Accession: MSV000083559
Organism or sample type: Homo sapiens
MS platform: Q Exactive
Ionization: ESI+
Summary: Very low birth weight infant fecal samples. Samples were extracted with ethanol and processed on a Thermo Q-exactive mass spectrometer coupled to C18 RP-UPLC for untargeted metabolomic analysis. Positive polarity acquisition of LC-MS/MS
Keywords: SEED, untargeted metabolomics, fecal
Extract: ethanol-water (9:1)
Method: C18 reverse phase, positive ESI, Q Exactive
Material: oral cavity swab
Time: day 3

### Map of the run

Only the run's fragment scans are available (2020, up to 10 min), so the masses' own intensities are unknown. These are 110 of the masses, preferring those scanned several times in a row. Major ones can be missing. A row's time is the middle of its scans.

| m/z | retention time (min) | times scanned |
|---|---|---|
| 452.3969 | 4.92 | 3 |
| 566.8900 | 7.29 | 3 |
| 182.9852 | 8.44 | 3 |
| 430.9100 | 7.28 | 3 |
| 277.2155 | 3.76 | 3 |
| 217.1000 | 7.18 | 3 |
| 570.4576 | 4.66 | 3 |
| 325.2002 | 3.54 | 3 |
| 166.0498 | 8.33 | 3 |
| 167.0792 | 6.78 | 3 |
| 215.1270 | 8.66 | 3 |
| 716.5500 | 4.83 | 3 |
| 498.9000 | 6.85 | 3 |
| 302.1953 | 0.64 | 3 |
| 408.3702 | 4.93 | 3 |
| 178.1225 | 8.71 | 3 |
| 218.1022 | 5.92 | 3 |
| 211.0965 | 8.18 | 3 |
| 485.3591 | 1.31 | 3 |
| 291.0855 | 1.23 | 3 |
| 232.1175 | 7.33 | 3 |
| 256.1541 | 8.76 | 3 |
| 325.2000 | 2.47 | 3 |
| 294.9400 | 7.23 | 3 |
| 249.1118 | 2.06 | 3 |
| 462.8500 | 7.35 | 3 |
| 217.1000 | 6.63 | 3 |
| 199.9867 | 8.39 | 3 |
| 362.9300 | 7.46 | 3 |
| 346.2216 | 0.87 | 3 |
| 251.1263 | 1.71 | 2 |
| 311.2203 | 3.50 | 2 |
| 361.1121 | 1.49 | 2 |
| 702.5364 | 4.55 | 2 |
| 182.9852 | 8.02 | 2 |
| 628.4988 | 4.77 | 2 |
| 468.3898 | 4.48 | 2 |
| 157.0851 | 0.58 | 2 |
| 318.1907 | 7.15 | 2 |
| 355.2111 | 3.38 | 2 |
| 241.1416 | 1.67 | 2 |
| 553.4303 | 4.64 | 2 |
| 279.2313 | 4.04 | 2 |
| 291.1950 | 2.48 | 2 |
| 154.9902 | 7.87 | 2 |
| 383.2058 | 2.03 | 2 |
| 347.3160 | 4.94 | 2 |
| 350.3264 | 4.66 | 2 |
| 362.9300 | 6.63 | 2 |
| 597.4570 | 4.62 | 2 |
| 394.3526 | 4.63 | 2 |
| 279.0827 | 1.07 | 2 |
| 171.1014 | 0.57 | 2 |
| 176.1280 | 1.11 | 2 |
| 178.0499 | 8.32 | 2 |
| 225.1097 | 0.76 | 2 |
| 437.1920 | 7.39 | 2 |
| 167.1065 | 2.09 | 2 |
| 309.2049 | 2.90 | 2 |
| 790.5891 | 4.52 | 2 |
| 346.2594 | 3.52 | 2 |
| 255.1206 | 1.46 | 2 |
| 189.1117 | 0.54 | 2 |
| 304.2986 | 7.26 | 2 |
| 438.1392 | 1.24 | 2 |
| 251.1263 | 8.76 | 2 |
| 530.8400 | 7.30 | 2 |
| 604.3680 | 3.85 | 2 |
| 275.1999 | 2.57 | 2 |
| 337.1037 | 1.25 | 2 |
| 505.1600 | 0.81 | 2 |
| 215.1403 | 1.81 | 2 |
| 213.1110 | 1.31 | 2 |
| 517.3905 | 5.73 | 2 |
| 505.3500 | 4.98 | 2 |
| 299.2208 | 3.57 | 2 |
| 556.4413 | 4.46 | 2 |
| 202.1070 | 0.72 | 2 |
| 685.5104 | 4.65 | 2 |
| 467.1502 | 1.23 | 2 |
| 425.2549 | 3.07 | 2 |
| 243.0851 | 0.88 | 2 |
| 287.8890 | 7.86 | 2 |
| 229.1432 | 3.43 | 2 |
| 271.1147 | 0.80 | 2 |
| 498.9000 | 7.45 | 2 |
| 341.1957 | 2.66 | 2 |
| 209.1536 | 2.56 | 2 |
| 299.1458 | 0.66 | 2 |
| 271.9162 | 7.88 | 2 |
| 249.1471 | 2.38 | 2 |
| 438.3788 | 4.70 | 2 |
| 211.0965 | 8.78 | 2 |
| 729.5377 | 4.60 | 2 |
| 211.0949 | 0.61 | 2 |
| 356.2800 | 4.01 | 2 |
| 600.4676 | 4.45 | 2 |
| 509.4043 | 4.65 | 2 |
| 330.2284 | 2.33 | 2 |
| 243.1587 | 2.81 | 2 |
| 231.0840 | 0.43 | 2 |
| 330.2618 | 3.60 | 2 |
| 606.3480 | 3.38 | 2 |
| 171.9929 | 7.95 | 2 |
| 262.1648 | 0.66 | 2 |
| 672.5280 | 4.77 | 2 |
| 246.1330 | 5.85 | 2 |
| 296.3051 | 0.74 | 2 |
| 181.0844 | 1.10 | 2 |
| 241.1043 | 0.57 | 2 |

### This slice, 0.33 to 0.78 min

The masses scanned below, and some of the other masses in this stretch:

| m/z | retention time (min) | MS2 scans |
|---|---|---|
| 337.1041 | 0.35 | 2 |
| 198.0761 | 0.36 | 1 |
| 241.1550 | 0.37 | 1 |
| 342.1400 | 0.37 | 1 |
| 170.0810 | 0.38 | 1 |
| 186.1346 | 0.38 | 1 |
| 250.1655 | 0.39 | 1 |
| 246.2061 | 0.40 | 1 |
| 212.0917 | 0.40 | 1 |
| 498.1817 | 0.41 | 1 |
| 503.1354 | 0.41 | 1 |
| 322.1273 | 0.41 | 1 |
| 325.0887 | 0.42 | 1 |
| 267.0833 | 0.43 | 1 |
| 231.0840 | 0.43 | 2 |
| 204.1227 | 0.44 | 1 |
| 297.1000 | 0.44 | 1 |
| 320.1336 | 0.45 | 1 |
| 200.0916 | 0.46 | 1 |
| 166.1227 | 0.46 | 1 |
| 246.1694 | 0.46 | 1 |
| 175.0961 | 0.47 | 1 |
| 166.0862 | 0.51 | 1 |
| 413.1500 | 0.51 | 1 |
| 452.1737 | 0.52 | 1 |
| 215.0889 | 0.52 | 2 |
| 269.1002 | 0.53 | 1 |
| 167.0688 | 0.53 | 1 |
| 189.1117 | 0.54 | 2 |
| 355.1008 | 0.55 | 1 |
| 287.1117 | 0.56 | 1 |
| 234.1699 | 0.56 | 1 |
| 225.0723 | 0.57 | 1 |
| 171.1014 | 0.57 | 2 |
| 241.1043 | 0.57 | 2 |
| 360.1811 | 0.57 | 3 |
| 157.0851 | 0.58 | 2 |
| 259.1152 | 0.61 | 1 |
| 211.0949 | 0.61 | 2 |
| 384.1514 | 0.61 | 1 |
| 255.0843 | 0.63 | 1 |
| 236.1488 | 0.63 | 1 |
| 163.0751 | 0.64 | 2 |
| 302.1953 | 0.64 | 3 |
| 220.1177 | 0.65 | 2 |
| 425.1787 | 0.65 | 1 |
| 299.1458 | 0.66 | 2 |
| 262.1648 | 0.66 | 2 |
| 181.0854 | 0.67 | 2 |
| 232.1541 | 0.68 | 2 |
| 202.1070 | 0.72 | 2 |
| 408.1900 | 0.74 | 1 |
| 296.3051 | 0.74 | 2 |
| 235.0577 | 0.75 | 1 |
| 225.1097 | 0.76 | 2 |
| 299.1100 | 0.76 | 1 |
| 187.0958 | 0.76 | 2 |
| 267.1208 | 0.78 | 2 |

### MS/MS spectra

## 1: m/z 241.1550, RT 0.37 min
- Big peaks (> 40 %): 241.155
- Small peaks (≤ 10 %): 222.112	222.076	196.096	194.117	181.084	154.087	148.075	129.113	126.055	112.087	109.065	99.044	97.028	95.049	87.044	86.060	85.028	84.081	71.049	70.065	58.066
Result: Likely formula C12H17NO3 ([M+NH4]+, ion C12H21N2O3+).
Annotated peaks:
58.066 C3H8N+
70.065 C4H8N+
71.049 C4H7O+
84.081 C5H10N+
85.028 C4H5O2+
86.060 C4H8NO+
87.044 C4H7O2+
95.049 C6H7O+
97.028 C5H5O2+
99.044 C5H7O2+
109.065 C7H9O+
126.055 C6H8NO2+
148.075 C9H10NO+
154.087 C8H12NO2+
194.117 C11H16NO2+
196.096 C10H14NO3+
241.155 precursor

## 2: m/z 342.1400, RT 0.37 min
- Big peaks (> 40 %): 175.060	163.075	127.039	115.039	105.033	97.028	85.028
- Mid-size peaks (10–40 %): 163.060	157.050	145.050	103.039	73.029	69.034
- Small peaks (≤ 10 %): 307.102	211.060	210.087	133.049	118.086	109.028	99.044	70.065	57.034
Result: Likely formula C12H20O10 ([M+NH4]+, ion C12H24NO10+).
Annotated peaks:
57.034 C3H5O+
69.034 C4H5O+
73.029 C3H5O2+
85.028 C4H5O2+
97.028 C5H5O2+
99.044 C5H7O2+
103.039 C4H7O3+
105.033 C7H5O+
109.028 C6H5O2+
115.039 C5H7O3+
127.039 C6H7O3+
133.049 C5H9O4+
145.050 C6H9O4+
157.050 C7H9O4+
163.060 C6H11O5+
163.075 C10H11O2+
175.060 C7H11O5+
211.060 C10H11O5+
307.102 C12H19O9+

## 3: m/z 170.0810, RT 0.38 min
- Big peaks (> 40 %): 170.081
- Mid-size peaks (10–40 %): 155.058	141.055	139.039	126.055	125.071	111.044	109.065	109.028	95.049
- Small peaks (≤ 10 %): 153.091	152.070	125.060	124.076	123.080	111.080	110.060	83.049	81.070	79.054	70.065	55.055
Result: Composition C8H12NO3+; not identified further.
Annotated peaks:
55.055 C4H7+
70.065 C4H8N+
79.054 C6H7+
81.070 C6H9+
83.049 C5H7O+
95.049 C6H7O+
109.028 C6H5O2+
109.065 C7H9O+
110.060 C6H8NO+
111.044 C6H7O2+
111.080 C7H11O+
124.076 C7H10NO+
125.060 C7H9O2+
126.055 C6H8NO2+
139.039 C7H7O3+
141.055 C7H9O3+
152.070 C8H10NO2+
155.058 C7H9NO3+•
170.081 precursor

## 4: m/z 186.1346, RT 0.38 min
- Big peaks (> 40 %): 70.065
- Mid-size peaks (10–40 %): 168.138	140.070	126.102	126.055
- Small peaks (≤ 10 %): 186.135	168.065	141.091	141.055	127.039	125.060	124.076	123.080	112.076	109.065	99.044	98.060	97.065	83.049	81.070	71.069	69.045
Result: Ion formula probably C6H20NO5+. This ion alone may not settle the call.
Annotated peaks:
70.065 C4H8N+
83.049 C5H7O+
97.065 C6H9O+
98.060 C5H8NO+
99.044 C5H7O2+
186.135 precursor

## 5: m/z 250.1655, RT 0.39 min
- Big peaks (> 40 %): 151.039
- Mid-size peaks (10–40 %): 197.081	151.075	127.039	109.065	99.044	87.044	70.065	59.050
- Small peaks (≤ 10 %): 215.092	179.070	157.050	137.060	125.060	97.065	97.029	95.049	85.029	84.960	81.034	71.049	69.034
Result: Ion formula probably C11H24NO5+.

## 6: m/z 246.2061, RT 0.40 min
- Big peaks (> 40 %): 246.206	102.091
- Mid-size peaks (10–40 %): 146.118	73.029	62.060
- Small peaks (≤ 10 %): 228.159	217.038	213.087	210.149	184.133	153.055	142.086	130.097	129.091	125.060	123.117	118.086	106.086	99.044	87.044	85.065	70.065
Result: Composition C13H28NO3+; not identified further.
Annotated peaks:
73.029 C3H5O2+
85.065 C5H9O+
87.044 C4H7O2+
99.044 C5H7O2+
123.117 C9H15+
125.060 C7H9O2+
129.091 C7H13O2+
184.133 C10H18NO2+
246.206 precursor

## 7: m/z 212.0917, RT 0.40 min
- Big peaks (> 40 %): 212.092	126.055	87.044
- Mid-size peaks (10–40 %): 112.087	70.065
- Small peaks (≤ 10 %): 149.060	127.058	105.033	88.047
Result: Composition C10H14NO4+; not identified further. Class: Pyridines and derivatives.
Annotated peaks:
70.065 C4H8N+
87.044 C4H7O2+
126.055 C6H8NO2+
149.060 C9H9O2+
212.092 precursor
Chance of each structure for C10H13NO4 [M+H]+:
0.27 4-(3-hydroxy-2-methyl-4-oxo-1-pyridinyl)butanoic acid, Cc1c(O)c(=O)ccn1CCCC(=O)O
0.73 none of these

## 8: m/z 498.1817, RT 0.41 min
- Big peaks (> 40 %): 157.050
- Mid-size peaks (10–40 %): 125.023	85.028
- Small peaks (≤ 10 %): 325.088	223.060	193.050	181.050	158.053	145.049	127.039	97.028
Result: Level 3: related to the [M+NH4]+ ion of Orcinol gentiobioside, Cc1cc(O)cc(OC2OC(COC3OC(CO)C(O)C(O)C3O)C(O)C(O)C2O)c1, with +O2 (+31.9898 Da). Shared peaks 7, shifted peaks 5. Formula C19H28O14, [M+NH4]+. The link is tentative.
Annotated peaks:
85.028 C4H5O2+
97.028 C5H5O2+
127.039 C6H7O3+
145.049 C6H9O4+
157.050 C7H9O4+
181.050 C9H9O4+
223.060 C11H11O5+

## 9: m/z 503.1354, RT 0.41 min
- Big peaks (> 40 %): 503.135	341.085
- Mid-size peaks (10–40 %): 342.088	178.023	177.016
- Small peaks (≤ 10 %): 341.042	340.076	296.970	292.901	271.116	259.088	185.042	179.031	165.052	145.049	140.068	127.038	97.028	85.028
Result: Elutes with scan 8, and together they fit one molecule, C19H28O14, as [M+NH4]+ there and [M+Na]+ here. That would make the ion C19H28NaO14+.
Annotated peaks:
177.016 C7H6NaO4+
178.023 C7H7NaO4+•
185.042 C6H10NaO5+
341.085 C13H18NaO9+
503.135 precursor
Chance of each structure for C19H28O14 [M+Na]+:
0.11 COc1cc(O)cc(OC2OC(CO)C(O)C(O)C2O)c1OC1OC(CO)C(O)C(O)C1O (in silico)
0.04 COc1c(OC2OC(CO)C(O)C(O)C2O)ccc(OC2OC(CO)C(O)C(O)C2O)c1O (in silico)
0.04 COc1cc(OC2OC(CO)C(O)C(O)C2O)cc(O)c1OC1OC(CO)C(O)C(O)C1O (in silico)
0.81 none of these

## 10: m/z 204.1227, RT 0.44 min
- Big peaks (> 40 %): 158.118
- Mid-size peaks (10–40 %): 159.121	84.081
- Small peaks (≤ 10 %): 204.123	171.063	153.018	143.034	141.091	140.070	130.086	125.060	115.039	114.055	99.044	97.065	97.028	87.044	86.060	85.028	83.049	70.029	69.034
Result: Composition C9H18NO4+; not identified further. Class: Carboxylic acids and derivatives.
Annotated peaks:
84.081 C5H10N+
85.028 C4H5O2+
86.060 C4H8NO+
87.044 C4H7O2+
97.028 C5H5O2+
97.065 C6H9O+
99.044 C5H7O2+
114.055 C5H8NO2+
115.039 C5H7O3+
130.086 C6H12NO2+
140.070 C7H10NO2+
141.091 C8H13O2+
158.118 C8H16NO2+
204.123 precursor

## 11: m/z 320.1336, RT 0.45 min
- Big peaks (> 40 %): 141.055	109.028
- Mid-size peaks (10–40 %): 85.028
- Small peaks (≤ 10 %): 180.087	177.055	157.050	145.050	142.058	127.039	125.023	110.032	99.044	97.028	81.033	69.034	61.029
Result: Likely formula C13H18O8 ([M+NH4]+, ion C13H22NO8+).
Annotated peaks:
85.028 C4H5O2+
97.028 C5H5O2+
109.028 C6H5O2+
127.039 C6H7O3+
141.055 C7H9O3+
145.050 C6H9O4+
157.050 C7H9O4+
Chance of each structure for C13H18O8 [M+NH4]+:
0.26 Methoxybenzenediol + O-Hex, COc1cc(O)ccc1OC1OC(CO)C(O)C(O)C1O
0.13 COc1cc(O)cc(OC2OC(CO)C(O)C(O)C2O)c1
0.12 Tachioside, COc1cc(OC2OC(CO)C(O)C(O)C2O)ccc1O
0.07 COc1ccc(O)c(OC2OC(CO)C(O)C(O)C2O)c1
0.06 COc1c(O)cccc1OC1OC(CO)C(O)C(O)C1O
0.36 none of these

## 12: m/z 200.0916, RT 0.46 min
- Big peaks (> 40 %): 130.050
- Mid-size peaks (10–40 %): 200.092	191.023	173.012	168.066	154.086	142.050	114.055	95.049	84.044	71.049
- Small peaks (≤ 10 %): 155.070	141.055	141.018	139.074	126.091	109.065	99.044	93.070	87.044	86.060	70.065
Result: Likely formula C9H13NO4 ([M+H]+, ion C9H14NO4+).
Annotated peaks:
70.065 C4H8N+
71.049 C4H7O+
84.044 C4H6NO+
86.060 C4H8NO+
87.044 C4H7O2+
93.070 C7H9+
95.049 C6H7O+
99.044 C5H7O2+
109.065 C7H9O+
114.055 C5H8NO2+
126.091 C7H12NO+
130.050 C5H8NO3+
139.074 C8H11O2+
141.018 C6H5O4+
141.055 C7H9O3+
142.050 C6H8NO3+
154.086 C8H12NO2+
155.070 C8H11O3+
168.066 C8H10NO3+
200.092 precursor
Chance of each structure for C9H13NO4 [M+H]+:
0.10 1-butanoyl-5-oxopyrrolidine-2-carboxylic acid, CCCC(=O)N1C(=O)CCC1C(=O)O
0.90 none of these

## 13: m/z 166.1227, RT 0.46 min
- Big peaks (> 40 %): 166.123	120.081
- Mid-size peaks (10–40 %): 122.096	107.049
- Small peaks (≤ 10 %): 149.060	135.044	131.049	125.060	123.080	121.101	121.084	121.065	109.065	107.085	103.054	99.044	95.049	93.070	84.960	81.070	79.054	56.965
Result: Composition C10H16NO+; not identified further.
Annotated peaks:
79.054 C6H7+
93.070 C7H9+
95.049 C6H7O+
107.049 C7H7O+
107.085 C8H11+
109.065 C7H9O+
120.081 C8H10N+
121.065 C8H9O+
122.096 C8H12N+
166.123 precursor

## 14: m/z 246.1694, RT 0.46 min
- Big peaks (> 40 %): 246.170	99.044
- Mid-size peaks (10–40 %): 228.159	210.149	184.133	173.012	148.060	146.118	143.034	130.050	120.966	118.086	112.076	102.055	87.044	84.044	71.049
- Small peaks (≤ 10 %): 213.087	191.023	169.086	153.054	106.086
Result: Composition C12H24NO4+; not identified further.
Annotated peaks:
71.049 C4H7O+
84.044 C4H6NO+
87.044 C4H7O2+
99.044 C5H7O2+
102.055 C4H8NO2+
106.086 C4H12NO2+
112.076 C6H10NO+
118.086 C5H12NO2+
130.050 C5H8NO3+
146.118 C7H16NO2+
148.060 C5H10NO4+
169.086 C9H13O3+
184.133 C10H18NO2+
210.149 C12H20NO2+
228.159 C12H22NO3+
246.170 precursor

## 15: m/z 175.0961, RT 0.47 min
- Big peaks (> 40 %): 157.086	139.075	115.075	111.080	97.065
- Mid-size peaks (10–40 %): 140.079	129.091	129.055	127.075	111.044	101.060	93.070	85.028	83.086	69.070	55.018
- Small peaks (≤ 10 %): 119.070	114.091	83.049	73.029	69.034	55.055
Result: Composition C8H15O4+; not identified further.
Annotated peaks:
55.018 C3H3O+
55.055 C4H7+
69.034 C4H5O+
69.070 C5H9+
73.029 C3H5O2+
83.049 C5H7O+
83.086 C6H11+
85.028 C4H5O2+
93.070 C7H9+
97.065 C6H9O+
101.060 C5H9O2+
111.044 C6H7O2+
111.080 C7H11O+
115.075 C6H11O2+
119.070 C5H11O3+
127.075 C7H11O2+
129.055 C6H9O3+
129.091 C7H13O2+
139.075 C8H11O2+
157.086 C8H13O3+

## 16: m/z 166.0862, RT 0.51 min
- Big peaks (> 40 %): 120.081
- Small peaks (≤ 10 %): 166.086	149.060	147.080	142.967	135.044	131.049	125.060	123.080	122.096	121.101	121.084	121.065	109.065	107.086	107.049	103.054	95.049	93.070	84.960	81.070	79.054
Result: [M+H]+ of C9H11NO2. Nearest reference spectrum Phenylalanine, c1ccccc1CC(N)C(=O)O; the fit is partial, so an isomer is as likely. Compound class: Organic acids and derivatives / Carboxylic acids and derivatives.
Annotated peaks:
79.054 C6H7+
93.070 C7H9+
95.049 C6H7O+
103.054 C8H7+
107.049 C7H7O+
120.081 C8H10N+
131.049 C9H7O+
149.060 C9H9O2+
166.086 precursor

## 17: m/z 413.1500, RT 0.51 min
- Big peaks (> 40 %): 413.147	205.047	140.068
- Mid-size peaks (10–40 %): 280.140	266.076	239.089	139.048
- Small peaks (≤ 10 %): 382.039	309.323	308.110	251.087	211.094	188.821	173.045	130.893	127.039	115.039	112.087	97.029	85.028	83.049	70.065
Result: Fragments with one fitting formula: 115.039 C5H7O3+, 112.087 C5H10N3+, 97.029 C5H5O2+, 85.028 C4H5O2+, 70.065 C4H8N+. Formula: undetermined. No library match.

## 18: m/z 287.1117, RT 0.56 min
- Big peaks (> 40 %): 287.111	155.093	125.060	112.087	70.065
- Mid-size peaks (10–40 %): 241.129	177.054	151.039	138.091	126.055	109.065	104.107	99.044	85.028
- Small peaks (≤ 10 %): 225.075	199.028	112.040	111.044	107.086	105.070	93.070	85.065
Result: Neutral losses: C6H10O5 to 125.060. Fragments with one fitting formula: 112.040 C5H6NO2+, 111.044 C6H7O2+, 107.086 C8H11+, 105.070 C8H9+, 104.107 C5H14NO+, 93.070 C7H9+, 85.028 C4H5O2+, 70.065 C4H8N+. Possible markers: 104.107 (choline), 70.065 (proline immonium). Formula: undetermined. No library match.

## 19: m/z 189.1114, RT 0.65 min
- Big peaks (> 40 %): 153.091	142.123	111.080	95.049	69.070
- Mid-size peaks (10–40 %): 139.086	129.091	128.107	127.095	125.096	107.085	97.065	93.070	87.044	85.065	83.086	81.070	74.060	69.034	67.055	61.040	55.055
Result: Neutral losses: 2 H2O to 153.091, C2H4O2 to 129.091. Fragments with one fitting formula: 87.044 C4H7O2+, 83.086 C6H11+, 81.070 C6H9+, 69.070 C5H9+, 69.034 C4H5O+, 67.055 C5H7+, 55.055 C4H7+. Formula: undetermined. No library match.

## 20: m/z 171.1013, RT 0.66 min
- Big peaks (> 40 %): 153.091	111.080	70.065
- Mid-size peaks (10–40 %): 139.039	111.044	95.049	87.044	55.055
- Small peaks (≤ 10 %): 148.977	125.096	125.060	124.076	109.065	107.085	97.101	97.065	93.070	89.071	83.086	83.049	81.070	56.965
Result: Neutral losses: H2O to 153.091, C2H4O2 to 111.080. Fragments with one fitting formula: 107.085 C8H11+, 97.101 C7H13+, 93.070 C7H9+, 87.044 C4H7O2+, 83.086 C6H11+, 81.070 C6H9+, 55.055 C4H7+. Formula: undetermined. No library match.

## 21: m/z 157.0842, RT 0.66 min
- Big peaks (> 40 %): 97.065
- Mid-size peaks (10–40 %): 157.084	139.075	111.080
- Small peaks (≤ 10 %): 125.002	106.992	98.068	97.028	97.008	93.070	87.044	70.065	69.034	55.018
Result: Ion formula probably C6H14NaO3+. A better scan would help confirm this.
Annotated peaks:
55.018 C3H3O+
87.044 C4H7O2+
97.065 C6H9O+
157.084 precursor

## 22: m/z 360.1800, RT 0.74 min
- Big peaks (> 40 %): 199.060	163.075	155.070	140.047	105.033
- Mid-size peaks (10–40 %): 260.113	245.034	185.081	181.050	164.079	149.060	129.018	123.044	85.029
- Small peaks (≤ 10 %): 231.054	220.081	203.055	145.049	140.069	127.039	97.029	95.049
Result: Ion formula probably C20H26NO5+.
Annotated peaks:
85.029 C4H5O2+
95.049 C6H7O+
97.029 C5H5O2+
105.033 C7H5O+
123.044 C7H7O2+
127.039 C6H7O3+
129.018 C5H5O4+
140.047 C7H8O3+•
145.049 C6H9O4+
149.060 C9H9O2+
155.070 C8H11O3+
163.075 C10H11O2+
181.050 C9H9O4+
185.081 C9H13O4+
199.060 C9H11O5+
Chance of each structure for C20H22O5 [M+NH4]+:
0.30 Di(propylene glycol) dibenzoate, CC(COCC(C)OC(=O)c1ccccc1)OC(=O)c1ccccc1
0.10 2-(2-benzoyloxypropoxy)propyl benzoate, CC(COC(=O)c1ccccc1)OCC(C)OC(=O)c1ccccc1
0.09 3-(3-benzoyloxypropoxy)propyl benzoate, O=C(OCCCOCCCOC(=O)c1ccccc1)c1ccccc1
0.04 2-(1-benzoyloxypropan-2-yloxy)propyl benzoate, CC(COC(=O)c1ccccc1)OC(C)COC(=O)c1ccccc1
0.47 none of these

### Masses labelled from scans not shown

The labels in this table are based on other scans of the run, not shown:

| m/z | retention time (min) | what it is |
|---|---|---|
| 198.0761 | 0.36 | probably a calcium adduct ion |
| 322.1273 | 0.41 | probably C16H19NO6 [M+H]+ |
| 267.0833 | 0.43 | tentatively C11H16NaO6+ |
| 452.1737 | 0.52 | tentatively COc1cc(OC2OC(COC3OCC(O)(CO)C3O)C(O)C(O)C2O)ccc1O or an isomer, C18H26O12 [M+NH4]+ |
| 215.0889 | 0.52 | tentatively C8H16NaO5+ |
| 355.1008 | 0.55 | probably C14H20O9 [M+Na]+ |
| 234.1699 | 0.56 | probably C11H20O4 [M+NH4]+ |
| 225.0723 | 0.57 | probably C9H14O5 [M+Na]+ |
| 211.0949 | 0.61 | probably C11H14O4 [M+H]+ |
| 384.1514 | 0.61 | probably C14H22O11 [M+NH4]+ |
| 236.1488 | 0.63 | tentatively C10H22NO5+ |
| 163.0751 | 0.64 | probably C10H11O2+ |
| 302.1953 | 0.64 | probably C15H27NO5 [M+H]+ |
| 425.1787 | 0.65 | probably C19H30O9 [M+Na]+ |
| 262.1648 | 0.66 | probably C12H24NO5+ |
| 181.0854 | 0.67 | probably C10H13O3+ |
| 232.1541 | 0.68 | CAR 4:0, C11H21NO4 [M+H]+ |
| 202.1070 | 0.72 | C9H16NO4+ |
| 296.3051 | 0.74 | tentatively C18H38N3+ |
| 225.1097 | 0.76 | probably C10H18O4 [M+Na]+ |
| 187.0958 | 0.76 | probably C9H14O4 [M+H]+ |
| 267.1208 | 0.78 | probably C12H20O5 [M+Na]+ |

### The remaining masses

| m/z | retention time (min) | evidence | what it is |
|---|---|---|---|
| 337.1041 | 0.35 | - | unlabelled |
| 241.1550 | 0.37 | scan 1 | probably C12H17NO3 [M+NH4]+ |
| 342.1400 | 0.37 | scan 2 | probably C12H20O10 [M+NH4]+ |
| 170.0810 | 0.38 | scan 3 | C8H12NO3+ |
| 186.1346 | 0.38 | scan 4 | tentatively C6H20NO5+ |
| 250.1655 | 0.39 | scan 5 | tentatively C11H24NO5+ |
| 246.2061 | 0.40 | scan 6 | C13H28NO3+ |
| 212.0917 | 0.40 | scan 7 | C10H14NO4+ |
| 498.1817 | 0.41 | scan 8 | probably C19H28O14 [M+NH4]+ |
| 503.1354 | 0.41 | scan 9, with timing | probably [M+Na]+ of the molecule that gives 498.1817 (C19H28O14) |
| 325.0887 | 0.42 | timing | probably [M+Na]+ of the molecule that gives 320.1336 (C13H18O8) |
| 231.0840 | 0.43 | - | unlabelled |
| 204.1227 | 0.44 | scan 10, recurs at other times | C9H18NO4+ (perhaps background, or a peak's tail) |
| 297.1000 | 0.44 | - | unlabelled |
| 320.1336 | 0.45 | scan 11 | probably C13H18O8 [M+NH4]+ |
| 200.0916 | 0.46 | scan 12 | probably C9H13NO4 [M+H]+ |
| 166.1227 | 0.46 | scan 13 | C10H16NO+ |
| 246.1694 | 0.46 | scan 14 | C12H24NO4+ |
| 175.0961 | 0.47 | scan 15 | C8H15O4+ |
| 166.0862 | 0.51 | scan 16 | tentatively Phenylalanine or an isomer, C9H11NO2 [M+H]+ |
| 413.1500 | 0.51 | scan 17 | unlabelled |
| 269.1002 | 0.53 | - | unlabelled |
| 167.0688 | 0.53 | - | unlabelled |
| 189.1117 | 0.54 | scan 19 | unlabelled |
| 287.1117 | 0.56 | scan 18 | unlabelled |
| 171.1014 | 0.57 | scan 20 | unlabelled |
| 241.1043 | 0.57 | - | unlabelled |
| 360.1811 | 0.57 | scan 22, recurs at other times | tentatively C20H26NO5+ (perhaps background, or a peak's tail) |
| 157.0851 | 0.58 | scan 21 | tentatively C6H14NaO3+ |
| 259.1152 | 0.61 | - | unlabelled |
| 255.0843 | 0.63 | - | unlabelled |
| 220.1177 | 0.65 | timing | probably [M+NH4]+ of the molecule that gives 225.0723 (C9H14O5) |
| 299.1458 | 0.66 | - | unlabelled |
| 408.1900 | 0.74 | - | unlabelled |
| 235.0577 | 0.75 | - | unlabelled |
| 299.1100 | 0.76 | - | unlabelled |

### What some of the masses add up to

- At 0.41 min, 2 masses probably come from one molecule, C19H28O14: 498.1817 [M+NH4]+ and 503.1354 [M+Na]+.
- At 0.45 min, 2 masses probably come from one molecule, C13H18O8: 320.1336 [M+NH4]+ and 325.0887 [M+Na]+.
- At 0.57 min, 2 masses probably come from one molecule, C9H14O5: 225.0723 [M+Na]+ and 220.1177 [M+NH4]+.